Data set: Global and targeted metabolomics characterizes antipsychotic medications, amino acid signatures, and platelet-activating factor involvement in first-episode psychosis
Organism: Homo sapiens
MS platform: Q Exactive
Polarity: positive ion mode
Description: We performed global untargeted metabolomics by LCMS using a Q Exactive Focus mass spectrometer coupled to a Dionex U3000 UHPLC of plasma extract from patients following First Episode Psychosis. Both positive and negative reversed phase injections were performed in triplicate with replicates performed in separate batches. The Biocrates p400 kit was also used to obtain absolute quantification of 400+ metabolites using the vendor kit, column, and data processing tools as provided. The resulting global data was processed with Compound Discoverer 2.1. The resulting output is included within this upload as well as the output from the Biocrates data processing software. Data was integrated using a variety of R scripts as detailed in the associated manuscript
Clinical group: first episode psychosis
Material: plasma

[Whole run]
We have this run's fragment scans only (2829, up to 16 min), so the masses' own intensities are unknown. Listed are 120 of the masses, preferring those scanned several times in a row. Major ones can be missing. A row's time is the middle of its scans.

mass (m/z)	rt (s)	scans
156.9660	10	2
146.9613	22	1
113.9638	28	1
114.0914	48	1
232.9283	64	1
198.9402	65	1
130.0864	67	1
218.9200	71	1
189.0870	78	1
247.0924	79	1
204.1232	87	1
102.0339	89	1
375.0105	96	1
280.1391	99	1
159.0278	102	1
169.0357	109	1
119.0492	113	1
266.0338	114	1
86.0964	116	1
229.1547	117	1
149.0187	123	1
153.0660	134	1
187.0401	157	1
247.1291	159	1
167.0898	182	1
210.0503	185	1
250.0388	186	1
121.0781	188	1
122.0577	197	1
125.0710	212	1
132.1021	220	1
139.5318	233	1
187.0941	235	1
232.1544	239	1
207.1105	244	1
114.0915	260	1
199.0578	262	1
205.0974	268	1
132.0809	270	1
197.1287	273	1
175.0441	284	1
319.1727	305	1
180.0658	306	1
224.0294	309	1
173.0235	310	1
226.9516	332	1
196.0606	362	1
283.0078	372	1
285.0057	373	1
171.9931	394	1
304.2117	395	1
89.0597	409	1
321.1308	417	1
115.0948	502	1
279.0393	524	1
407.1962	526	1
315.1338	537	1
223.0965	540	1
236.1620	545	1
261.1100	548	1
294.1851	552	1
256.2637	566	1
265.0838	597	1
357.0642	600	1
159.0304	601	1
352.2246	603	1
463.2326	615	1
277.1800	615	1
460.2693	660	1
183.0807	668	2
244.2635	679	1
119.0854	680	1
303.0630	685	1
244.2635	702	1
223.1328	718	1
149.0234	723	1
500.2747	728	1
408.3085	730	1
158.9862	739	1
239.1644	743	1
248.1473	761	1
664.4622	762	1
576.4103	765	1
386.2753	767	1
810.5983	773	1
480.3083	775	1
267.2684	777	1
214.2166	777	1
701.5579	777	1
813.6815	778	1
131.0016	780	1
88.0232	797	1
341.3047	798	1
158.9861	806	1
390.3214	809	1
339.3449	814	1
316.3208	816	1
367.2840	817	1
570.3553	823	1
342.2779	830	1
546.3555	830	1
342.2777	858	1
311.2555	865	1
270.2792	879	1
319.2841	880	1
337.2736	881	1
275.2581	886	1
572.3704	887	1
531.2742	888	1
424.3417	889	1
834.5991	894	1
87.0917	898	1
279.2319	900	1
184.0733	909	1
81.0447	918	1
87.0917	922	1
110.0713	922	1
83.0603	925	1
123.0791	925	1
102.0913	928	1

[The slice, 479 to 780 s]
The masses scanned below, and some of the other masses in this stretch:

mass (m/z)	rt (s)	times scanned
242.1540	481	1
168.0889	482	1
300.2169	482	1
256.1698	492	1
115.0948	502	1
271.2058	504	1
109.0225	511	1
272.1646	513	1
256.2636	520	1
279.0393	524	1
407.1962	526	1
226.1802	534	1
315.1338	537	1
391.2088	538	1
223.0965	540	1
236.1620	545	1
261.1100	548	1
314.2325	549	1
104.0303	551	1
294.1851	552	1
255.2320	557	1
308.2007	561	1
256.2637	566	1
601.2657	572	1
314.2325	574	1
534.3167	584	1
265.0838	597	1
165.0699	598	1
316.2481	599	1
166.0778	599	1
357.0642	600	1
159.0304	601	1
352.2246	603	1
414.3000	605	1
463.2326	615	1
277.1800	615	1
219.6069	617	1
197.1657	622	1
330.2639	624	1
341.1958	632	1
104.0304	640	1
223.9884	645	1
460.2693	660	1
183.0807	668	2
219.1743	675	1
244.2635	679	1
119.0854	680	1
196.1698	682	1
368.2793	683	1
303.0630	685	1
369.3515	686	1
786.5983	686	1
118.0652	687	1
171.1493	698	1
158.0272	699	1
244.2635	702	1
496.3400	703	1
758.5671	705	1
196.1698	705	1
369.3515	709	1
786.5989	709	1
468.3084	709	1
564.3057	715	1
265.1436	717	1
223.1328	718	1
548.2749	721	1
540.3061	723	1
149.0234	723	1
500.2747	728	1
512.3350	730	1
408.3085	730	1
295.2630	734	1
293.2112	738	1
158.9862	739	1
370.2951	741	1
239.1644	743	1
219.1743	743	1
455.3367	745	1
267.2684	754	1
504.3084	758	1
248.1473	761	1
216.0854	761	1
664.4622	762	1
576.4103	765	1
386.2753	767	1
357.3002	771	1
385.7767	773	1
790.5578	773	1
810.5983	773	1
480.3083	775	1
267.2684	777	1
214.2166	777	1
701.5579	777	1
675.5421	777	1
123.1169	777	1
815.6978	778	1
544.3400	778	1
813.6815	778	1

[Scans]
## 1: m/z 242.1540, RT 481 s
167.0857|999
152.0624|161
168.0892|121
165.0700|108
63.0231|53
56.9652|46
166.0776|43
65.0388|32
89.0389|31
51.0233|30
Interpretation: Ion formula C16H20NO+; adduct and structure open. Estimated probability 1.00. Class: Benzene and substituted derivatives.
Peak assignments:
63.0231: C5H3+ (loss of C11H17NO)
152.0624: C12H8+•
165.0700: C13H9+
167.0857: C13H11+ (loss of C3H9NO)

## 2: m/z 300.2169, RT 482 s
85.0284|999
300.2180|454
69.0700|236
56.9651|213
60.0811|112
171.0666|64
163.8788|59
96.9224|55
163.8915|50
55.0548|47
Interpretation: Ion formula C16H30NO4+; adduct and structure open. Estimated probability 1.00. Class: Fatty Acyls.
Peak assignments:
55.0548: C4H7+
60.0811: C3H10N+
69.0700: C5H9+
85.0284: C4H5O2+
300.2180: C16H30NO4+ (precursor)

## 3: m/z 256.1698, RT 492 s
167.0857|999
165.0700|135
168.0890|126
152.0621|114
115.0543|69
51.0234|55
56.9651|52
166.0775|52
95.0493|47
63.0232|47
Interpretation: Ion formula C17H22NO+; adduct and structure open. Estimated probability 1.00. Class: Benzene and substituted derivatives.
Peak assignments:
51.0234: C4H3+
63.0232: C5H3+ (loss of C12H19NO)
95.0493: C6H7O+ (loss of C11H15N)
115.0543: C9H7+ (loss of C8H15NO)
152.0621: C12H8+•
167.0857: C13H11+ (loss of C4H11NO)

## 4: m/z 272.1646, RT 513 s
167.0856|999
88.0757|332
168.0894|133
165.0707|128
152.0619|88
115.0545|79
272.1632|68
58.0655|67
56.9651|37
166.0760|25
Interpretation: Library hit: Diphenhydramine-N-oxide; C17H21NO2; [M+H]+; c1cccc(C(OCC[N+](C)(C)[O-])c2ccccc2)c1.
Peak assignments:
58.0655: C3H8N+ dimethyliminium
88.0757: C4H10NO+ (loss of C13H12O)
167.0856: C13H11+ (loss of C4H11NO2)
272.1632: C17H22NO2+ (precursor)

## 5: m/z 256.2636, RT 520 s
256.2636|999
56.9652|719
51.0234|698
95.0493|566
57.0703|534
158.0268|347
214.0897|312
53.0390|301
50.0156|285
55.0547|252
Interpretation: Ion formula C16H34NO+; adduct and structure open.

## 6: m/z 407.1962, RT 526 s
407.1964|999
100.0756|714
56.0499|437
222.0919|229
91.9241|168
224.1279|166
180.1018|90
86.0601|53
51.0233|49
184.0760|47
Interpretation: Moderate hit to Carvedilol, COc1ccccc1OCCNCC(O)COc1cccc2[nH]c3ccccc3c12; C24H26N2O4 as [M+H]+. The formula is firmer than the structure. Belongs to Indoles and derivatives.
Peak assignments:
56.0499: C3H6N+
86.0601: C4H8NO+
100.0756: C5H10NO+
180.1018: C10H14NO2+
184.0760: C12H10NO+
222.0919: C15H12NO+ (loss of C9H15NO3)
224.1279: C12H18NO3+ (loss of C12H9NO)
407.1964: C24H27N2O4+ (precursor)

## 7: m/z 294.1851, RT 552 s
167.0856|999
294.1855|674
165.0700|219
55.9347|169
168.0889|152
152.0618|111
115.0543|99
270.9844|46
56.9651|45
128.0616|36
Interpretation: Ion formula C20H24NO+; adduct and structure open. Estimated probability 0.99.
Peak assignments:
115.0543: C9H7+ (loss of C11H17NO)
152.0618: C12H8+•
165.0700: C13H9+ (loss of C7H15NO)
167.0856: C13H11+ (loss of C7H13NO)
294.1855: C20H24NO+ (precursor)

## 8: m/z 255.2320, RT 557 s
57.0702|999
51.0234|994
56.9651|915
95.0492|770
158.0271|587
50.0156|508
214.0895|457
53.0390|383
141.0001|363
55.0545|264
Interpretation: Ion formula C16H31O2+; adduct and structure open. This scan alone may not settle the call. Estimated probability 0.96.
Peak assignments:
50.0156: C4H2+•
51.0234: C4H3+
53.0390: C4H5+
55.0545: C4H7+
57.0702: C4H9+ (loss of C12H22O2)
95.0492: C6H7O+

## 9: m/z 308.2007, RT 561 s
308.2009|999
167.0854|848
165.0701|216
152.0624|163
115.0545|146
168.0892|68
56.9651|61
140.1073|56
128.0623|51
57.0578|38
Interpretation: Ion formula C21H26NO+; adduct and structure open. Estimated probability 1.00. Class: Benzene and substituted derivatives.
Peak assignments:
115.0545: C9H7+ (loss of C12H19NO)
140.1073: C8H14NO+ (loss of C13H12)
152.0624: C12H8+•
165.0701: C13H9+ (loss of C8H17NO)
167.0854: C13H11+ (loss of C8H15NO)
308.2009: C21H26NO+ (precursor)

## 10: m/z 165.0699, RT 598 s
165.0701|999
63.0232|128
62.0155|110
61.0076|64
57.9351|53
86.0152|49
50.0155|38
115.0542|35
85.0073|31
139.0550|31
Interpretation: Ion formula probably C13H9+. Estimated probability 0.90.
Peak assignments:
50.0155: C4H2+•
63.0232: C5H3+ (loss of C8H6)
115.0542: C9H7+ (loss of C4H2)
139.0550: C11H7+ (loss of C2H2)
165.0701: C13H9+ (precursor)

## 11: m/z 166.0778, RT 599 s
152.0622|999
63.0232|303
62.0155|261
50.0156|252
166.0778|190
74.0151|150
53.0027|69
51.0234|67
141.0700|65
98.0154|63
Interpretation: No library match. No formula scored well.

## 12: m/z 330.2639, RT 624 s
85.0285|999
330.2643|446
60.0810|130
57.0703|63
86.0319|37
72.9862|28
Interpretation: Ion formula C18H36NO4+; adduct and structure open. Estimated probability 1.00. Class: Fatty Acyls.
Peak assignments:
57.0703: C4H9+
60.0810: C3H10N+
85.0285: C4H5O2+
330.2643: C18H36NO4+ (precursor)

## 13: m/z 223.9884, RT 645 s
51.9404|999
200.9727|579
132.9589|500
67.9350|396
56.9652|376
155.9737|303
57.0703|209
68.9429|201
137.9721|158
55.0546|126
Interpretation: Reads as inorganic or metal-containing ion. Estimated probability 0.80.

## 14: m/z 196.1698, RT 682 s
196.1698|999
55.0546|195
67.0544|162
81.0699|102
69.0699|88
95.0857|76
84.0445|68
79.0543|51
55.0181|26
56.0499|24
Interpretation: Likely formula C12H21NO ([M+H]+, ion C12H22NO+). Estimated probability 0.74.
Peak assignments:
55.0181: C3H3O+ (loss of C9H19N)
55.0546: C4H7+ (loss of C8H15NO)
56.0499: C3H6N+ (loss of C9H16O)
67.0544: C5H7+ (loss of C7H15NO)
69.0699: C5H9+ (loss of C7H13NO)
79.0543: C6H7+ (loss of C6H15NO)
81.0699: C6H9+ (loss of C6H13NO)
84.0445: C4H6NO+ (loss of C8H16)
95.0857: C7H11+ (loss of C5H11NO)
196.1698: C12H22NO+ (precursor)
Candidates for C12H21NO [M+H]+, with the chance of each:
16% 5-[(E)-oct-1-enyl]pyrrolidin-2-one, CCCCCCC=CC1CCC(=O)N1
84% none of these

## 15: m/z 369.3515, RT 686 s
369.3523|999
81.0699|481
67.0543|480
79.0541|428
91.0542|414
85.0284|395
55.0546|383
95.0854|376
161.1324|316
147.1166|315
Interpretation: Ion formula C27H45+; adduct and structure open. Estimated probability 1.00. Class: Steroids and steroid derivatives.
Peak assignments:
55.0546: C4H7+
67.0543: C5H7+
79.0541: C6H7+
81.0699: C6H9+
91.0542: C7H7+
95.0854: C7H11+
147.1166: C11H15+
161.1324: C12H17+
369.3523: C27H45+ (precursor)

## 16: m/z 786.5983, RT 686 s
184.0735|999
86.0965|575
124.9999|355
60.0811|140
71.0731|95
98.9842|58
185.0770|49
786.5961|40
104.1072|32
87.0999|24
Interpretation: Level 3: PC 36:2 | C44H84NO8P | [M+H]+.
Peak assignments:
60.0811: C3H10N+
86.0965: C5H12N+
98.9842: H4O4P+
124.9999: C2H6O4P+
184.0735: C5H15NO4P+
786.5961: C44H85NO8P+ (precursor)

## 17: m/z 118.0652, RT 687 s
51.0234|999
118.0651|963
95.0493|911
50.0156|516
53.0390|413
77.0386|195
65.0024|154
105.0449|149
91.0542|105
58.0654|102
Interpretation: Ion formula C8H8N+; adduct and structure open. Estimated probability 0.99.
Peak assignments:
50.0156: C4H2+•
51.0234: C4H3+ (loss of C4H5N)
53.0390: C4H5+ (loss of C4H3N)
77.0386: C6H5+ (loss of C2H3N)
91.0542: C7H7+ (loss of HCN)
118.0651: C8H8N+ (precursor)

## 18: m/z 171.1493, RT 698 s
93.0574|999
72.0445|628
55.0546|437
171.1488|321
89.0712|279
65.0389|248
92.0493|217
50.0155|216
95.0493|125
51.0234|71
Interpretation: Likely formula C9H18N2O ([M+H]+, ion C9H19N2O+). Estimated probability 0.97.
Peak assignments:
50.0155: C4H2+•
51.0234: C4H3+
55.0546: C4H7+ (loss of C5H12N2O)
65.0389: C5H5+
72.0445: C3H6NO+ (loss of C6H13N)
89.0712: C3H9N2O+ (loss of C6H10)
92.0493: C6H6N+
93.0574: C6H7N+•
171.1488: C9H19N2O+ (precursor)
Candidates for C9H18N2O [M+H]+, with the chance of each:
49% 3-Cyclohexyl-1,1-dimethylurea, CN(C)C(=O)NC1CCCCC1
51% none of these

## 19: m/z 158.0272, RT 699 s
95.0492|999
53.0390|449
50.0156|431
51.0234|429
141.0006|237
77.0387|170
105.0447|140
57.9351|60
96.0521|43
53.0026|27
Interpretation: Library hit: Benzenesulfonamide; C6H7NO2S; [M+H]+; N=S(=O)(O)c1ccccc1.
Peak assignments:
50.0156: C4H2+•
51.0234: C4H3+ (loss of C2H5NO2S)
53.0390: C4H5+ (loss of C2H3NO2S)
77.0387: C6H5+ phenyl
95.0492: C6H7O+ (loss of HNOS)

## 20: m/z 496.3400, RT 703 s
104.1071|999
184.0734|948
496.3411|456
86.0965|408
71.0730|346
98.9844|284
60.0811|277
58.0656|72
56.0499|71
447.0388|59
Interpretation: [M+H]+ of LPC 16:0, C24H50NO7P (rule-based lipid annotation).
Peak assignments:
56.0499: C3H6N+
58.0656: C3H8N+
60.0811: C3H10N+
86.0965: C5H12N+
98.9844: H4O4P+
104.1071: C5H14NO+
184.0734: C5H15NO4P+
496.3411: C24H51NO7P+ (precursor)

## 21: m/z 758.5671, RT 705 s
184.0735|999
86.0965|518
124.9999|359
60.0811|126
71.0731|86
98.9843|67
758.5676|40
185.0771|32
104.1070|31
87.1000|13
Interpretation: [M+H]+ of PC 34:2, C42H80NO8P (rule-based lipid annotation).
Peak assignments:
60.0811: C3H10N+
86.0965: C5H12N+
98.9843: H4O4P+
124.9999: C2H6O4P+
184.0735: C5H15NO4P+
758.5676: C42H81NO8P+ (precursor)

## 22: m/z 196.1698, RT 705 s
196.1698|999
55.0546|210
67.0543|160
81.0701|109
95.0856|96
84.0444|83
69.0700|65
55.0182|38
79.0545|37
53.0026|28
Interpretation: Likely formula C12H21NO ([M+H]+, ion C12H22NO+). Estimated probability 0.75.
Peak assignments:
53.0026: C3HO+ (loss of C9H21N)
55.0182: C3H3O+ (loss of C9H19N)
55.0546: C4H7+ (loss of C8H15NO)
67.0543: C5H7+ (loss of C7H15NO)
69.0700: C5H9+ (loss of C7H13NO)
79.0545: C6H7+ (loss of C6H15NO)
81.0701: C6H9+ (loss of C6H13NO)
84.0444: C4H6NO+ (loss of C8H16)
95.0856: C7H11+ (loss of C5H11NO)
196.1698: C12H22NO+ (precursor)
Candidates for C12H21NO [M+H]+, with the chance of each:
16% 5-[(E)-oct-1-enyl]pyrrolidin-2-one, CCCCCCC=CC1CCC(=O)N1
84% none of these

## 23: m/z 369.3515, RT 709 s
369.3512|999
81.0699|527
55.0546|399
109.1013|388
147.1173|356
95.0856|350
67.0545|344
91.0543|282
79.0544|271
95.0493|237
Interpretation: Precursor ion composition C27H45+; no structure assigned.
Peak assignments:
55.0546: C4H7+
67.0545: C5H7+
79.0544: C6H7+
81.0699: C6H9+
91.0543: C7H7+
95.0856: C7H11+
109.1013: C8H13+
147.1173: C11H15+
369.3512: C27H45+ (precursor)

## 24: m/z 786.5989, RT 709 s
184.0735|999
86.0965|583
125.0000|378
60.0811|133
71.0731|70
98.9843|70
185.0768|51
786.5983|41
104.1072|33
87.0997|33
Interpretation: Fragments are those of a phosphatidylcholine. Mass fits PC 36:2, C44H84NO8P, as [M+H]+.
Peak assignments:
60.0811: C3H10N+
86.0965: C5H12N+
98.9843: H4O4P+
125.0000: C2H6O4P+
184.0735: C5H15NO4P+
786.5983: C44H85NO8P+ (precursor)

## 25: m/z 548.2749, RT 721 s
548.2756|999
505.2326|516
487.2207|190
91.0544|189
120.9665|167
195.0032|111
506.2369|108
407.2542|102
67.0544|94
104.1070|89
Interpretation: Ion formula C27H44NNaO7P+; adduct and structure open. Estimated probability 0.94. Class: Glycerophospholipids.
Peak assignments:
67.0544: C5H7+
91.0544: C7H7+
104.1070: C5H14NO+
195.0032: C3H9NaO6P+
487.2207: C25H37NaO6P+ (loss of C2H7NO)
505.2326: C25H39NaO7P+ (loss of C2H5N)
548.2756: C27H44NNaO7P+ (precursor)

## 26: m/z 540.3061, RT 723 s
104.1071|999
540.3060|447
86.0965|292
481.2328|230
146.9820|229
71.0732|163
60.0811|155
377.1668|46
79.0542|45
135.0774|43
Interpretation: Tentatively the lipid LPC 18:3 (C26H48NO7P, [M+Na]+). Estimated probability 0.63.
Peak assignments:
60.0811: C3H10N+
79.0542: C6H7+
86.0965: C5H12N+
104.1071: C5H14NO+
135.0774: C7H12NaO+
146.9820: C2H5NaO4P+
481.2328: C23H39NaO7P+ (loss of C3H9N)
540.3060: C26H48NNaO7P+ (precursor)

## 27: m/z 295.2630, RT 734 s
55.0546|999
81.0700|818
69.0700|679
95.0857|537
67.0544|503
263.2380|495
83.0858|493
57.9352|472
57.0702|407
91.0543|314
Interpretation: Ion formula C19H35O2+; adduct and structure open. Estimated probability 1.00. Class: Fatty Acyls.
Peak assignments:
55.0546: C4H7+
57.0702: C4H9+
67.0544: C5H7+
69.0700: C5H9+
81.0700: C6H9+
83.0858: C6H11+
91.0543: C7H7+
95.0857: C7H11+
263.2380: C18H31O+ (loss of CH4O)

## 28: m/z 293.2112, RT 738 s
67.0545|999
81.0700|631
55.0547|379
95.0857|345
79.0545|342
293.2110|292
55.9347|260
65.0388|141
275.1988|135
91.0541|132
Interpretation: Ion formula C18H29O3+; adduct and structure open. Estimated probability 0.99.
Peak assignments:
55.0547: C4H7+
65.0388: C5H5+
67.0545: C5H7+
79.0545: C6H7+
81.0700: C6H9+
91.0541: C7H7+
95.0857: C7H11+ (loss of C11H18O3)
293.2110: C18H29O3+ (precursor)

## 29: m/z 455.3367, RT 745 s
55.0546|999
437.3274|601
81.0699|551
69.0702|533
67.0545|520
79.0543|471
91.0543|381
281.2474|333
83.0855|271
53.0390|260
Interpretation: Level 4: C26H47O6+.
Peak assignments:
53.0390: C4H5+
55.0546: C4H7+
67.0545: C5H7+
69.0702: C5H9+
79.0543: C6H7+
81.0699: C6H9+
83.0855: C6H11+
91.0543: C7H7+
281.2474: C18H33O2+ (loss of C8H14O4)
437.3274: C26H45O5+ (loss of H2O)

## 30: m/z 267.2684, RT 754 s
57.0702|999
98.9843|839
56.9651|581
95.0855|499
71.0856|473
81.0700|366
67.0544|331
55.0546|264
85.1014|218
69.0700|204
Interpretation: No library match. No formula scored well. By mass alone: 95.0855 C7H11+, 85.1014 C6H13+, 81.0700 C6H9+, 71.0856 C5H11+, 69.0700 C5H9+, 67.0544 C5H7+, 57.0702 C4H9+, 55.0546 C4H7+.

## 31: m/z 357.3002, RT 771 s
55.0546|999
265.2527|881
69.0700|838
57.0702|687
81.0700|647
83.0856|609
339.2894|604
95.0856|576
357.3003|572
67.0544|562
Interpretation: MG 18:1, C21H40O4, [M+H]+ (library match). The chain is known only by its carbons and double bonds. Compound class: monoacylglycerol.
Peak assignments:
55.0546: C4H7+
57.0702: C4H9+
67.0544: C5H7+
69.0700: C5H9+
81.0700: C6H9+
83.0856: C6H11+
95.0856: C7H11+
265.2527: C18H33O+ (loss of C3H8O3)
339.2894: C21H39O3+ (loss of H2O)
357.3003: C21H41O4+ (precursor)

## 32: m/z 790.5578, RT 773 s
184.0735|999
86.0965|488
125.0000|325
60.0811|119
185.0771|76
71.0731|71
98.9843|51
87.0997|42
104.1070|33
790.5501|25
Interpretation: Tentatively the lipid PC 34:2;O2 (C42H80NO10P, [M+H]+). Estimated probability 0.64.
Peak assignments:
60.0811: C3H10N+
86.0965: C5H12N+
98.9843: H4O4P+
125.0000: C2H6O4P+
184.0735: C5H15NO4P+

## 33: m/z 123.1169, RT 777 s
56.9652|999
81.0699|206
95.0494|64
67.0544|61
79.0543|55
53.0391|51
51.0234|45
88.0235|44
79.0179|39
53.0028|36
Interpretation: Ion formula probably C9H15+. This spectrum alone may not be enough to confirm it. Much of the strong signal is not assigned to this ion.

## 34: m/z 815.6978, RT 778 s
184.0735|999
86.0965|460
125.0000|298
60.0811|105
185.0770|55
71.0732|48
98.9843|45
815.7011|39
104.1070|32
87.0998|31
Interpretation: Fragments are those of a sphingomyelin. Mass fits SM 42:1;O2, C47H95N2O6P, as [M+H]+.
Peak assignments:
60.0811: C3H10N+
86.0965: C5H12N+
98.9843: H4O4P+
125.0000: C2H6O4P+
184.0735: C5H15NO4P+
815.7011: C47H96N2O6P+ (precursor)

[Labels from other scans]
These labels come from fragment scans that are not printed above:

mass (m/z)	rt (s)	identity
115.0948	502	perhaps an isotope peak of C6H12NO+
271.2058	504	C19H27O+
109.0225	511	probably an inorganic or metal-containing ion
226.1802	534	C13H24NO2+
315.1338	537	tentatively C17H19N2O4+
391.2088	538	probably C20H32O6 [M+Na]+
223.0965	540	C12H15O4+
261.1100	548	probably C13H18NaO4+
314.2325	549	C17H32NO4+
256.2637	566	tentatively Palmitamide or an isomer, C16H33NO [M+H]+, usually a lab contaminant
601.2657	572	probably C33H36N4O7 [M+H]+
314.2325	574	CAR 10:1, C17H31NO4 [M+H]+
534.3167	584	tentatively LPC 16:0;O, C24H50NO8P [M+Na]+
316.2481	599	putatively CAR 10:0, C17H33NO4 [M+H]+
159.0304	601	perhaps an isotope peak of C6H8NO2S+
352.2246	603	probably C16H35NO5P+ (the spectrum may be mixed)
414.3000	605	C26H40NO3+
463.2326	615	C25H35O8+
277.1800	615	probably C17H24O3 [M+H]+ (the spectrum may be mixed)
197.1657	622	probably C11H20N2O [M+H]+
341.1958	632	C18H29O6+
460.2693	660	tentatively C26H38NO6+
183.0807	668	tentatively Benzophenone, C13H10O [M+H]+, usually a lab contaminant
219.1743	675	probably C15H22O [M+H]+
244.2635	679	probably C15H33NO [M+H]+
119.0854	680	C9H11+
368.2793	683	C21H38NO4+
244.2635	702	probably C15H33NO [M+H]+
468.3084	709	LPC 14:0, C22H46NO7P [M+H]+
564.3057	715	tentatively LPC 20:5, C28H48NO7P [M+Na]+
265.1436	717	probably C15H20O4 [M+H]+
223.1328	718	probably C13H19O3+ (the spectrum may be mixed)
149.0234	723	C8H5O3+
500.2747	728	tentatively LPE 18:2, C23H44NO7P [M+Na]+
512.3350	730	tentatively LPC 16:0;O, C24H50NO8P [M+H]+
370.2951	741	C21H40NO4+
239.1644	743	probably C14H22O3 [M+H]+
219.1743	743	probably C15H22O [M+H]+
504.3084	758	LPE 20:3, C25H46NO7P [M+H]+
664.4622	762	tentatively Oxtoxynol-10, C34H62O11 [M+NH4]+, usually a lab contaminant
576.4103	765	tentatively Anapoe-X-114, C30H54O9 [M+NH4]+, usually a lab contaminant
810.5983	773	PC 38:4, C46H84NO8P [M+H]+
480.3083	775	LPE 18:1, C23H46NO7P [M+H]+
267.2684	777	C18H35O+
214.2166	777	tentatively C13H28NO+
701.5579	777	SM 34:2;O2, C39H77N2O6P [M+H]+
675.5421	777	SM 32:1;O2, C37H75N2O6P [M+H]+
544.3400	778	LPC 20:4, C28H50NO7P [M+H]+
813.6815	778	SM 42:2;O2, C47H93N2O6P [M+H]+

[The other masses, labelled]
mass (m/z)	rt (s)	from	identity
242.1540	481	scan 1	C16H20NO+
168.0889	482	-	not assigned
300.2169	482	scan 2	C16H30NO4+
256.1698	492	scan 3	C17H22NO+
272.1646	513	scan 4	putatively Diphenhydramine-N-oxide, C17H21NO2 [M+H]+
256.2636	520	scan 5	probably C16H34NO+
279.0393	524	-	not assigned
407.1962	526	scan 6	tentatively Carvedilol or an isomer, C24H26N2O4 [M+H]+
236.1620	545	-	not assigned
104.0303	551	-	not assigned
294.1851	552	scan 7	C20H24NO+
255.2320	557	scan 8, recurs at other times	probably C16H31O2+ (perhaps background, or a peak's tail)
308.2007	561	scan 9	C21H26NO+
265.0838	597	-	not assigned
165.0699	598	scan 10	tentatively C13H9+
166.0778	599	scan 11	not assigned
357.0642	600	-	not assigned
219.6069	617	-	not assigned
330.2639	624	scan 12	C18H36NO4+
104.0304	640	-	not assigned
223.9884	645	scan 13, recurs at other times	probably an inorganic or metal-containing ion (perhaps background, or a peak's tail)
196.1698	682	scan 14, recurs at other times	probably C12H21NO [M+H]+ (perhaps background, or a peak's tail)
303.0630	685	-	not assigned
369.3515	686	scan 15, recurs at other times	C27H45+ (perhaps background, or a peak's tail)
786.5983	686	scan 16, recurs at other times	PC 36:2, C44H84NO8P [M+H]+ (perhaps background, or a peak's tail)
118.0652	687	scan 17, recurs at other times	C8H8N+ (perhaps background, or a peak's tail)
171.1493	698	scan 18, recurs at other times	probably C9H18N2O [M+H]+ (perhaps background, or a peak's tail)
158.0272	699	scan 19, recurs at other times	putatively Benzenesulfonamide, C6H7NO2S [M+H]+ (perhaps background, or a peak's tail)
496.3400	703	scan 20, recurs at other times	LPC 16:0, C24H50NO7P [M+H]+ (perhaps background, or a peak's tail)
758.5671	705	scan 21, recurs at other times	PC 34:2, C42H80NO8P [M+H]+ (perhaps background, or a peak's tail)
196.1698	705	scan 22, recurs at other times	probably C12H21NO [M+H]+ (perhaps background, or a peak's tail)
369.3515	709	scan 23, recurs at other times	C27H45+ (perhaps background, or a peak's tail)
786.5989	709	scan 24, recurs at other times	PC 36:2, C44H84NO8P [M+H]+ (perhaps background, or a peak's tail)
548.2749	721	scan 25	C27H44NNaO7P+
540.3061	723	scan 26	tentatively LPC 18:3, C26H48NO7P [M+Na]+
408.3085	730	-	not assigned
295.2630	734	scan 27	C19H35O2+
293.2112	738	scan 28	C18H29O3+
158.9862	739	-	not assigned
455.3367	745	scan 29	C26H47O6+
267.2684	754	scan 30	not assigned
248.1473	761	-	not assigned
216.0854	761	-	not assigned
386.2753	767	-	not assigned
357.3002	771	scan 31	putatively MG 18:1, C21H40O4 [M+H]+
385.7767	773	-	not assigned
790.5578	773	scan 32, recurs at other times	tentatively PC 34:2;O2, C42H80NO10P [M+H]+ (perhaps background, or a peak's tail)
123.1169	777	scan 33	tentatively C9H15+ (the spectrum may be mixed)
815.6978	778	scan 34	SM 42:1;O2, C47H95N2O6P [M+H]+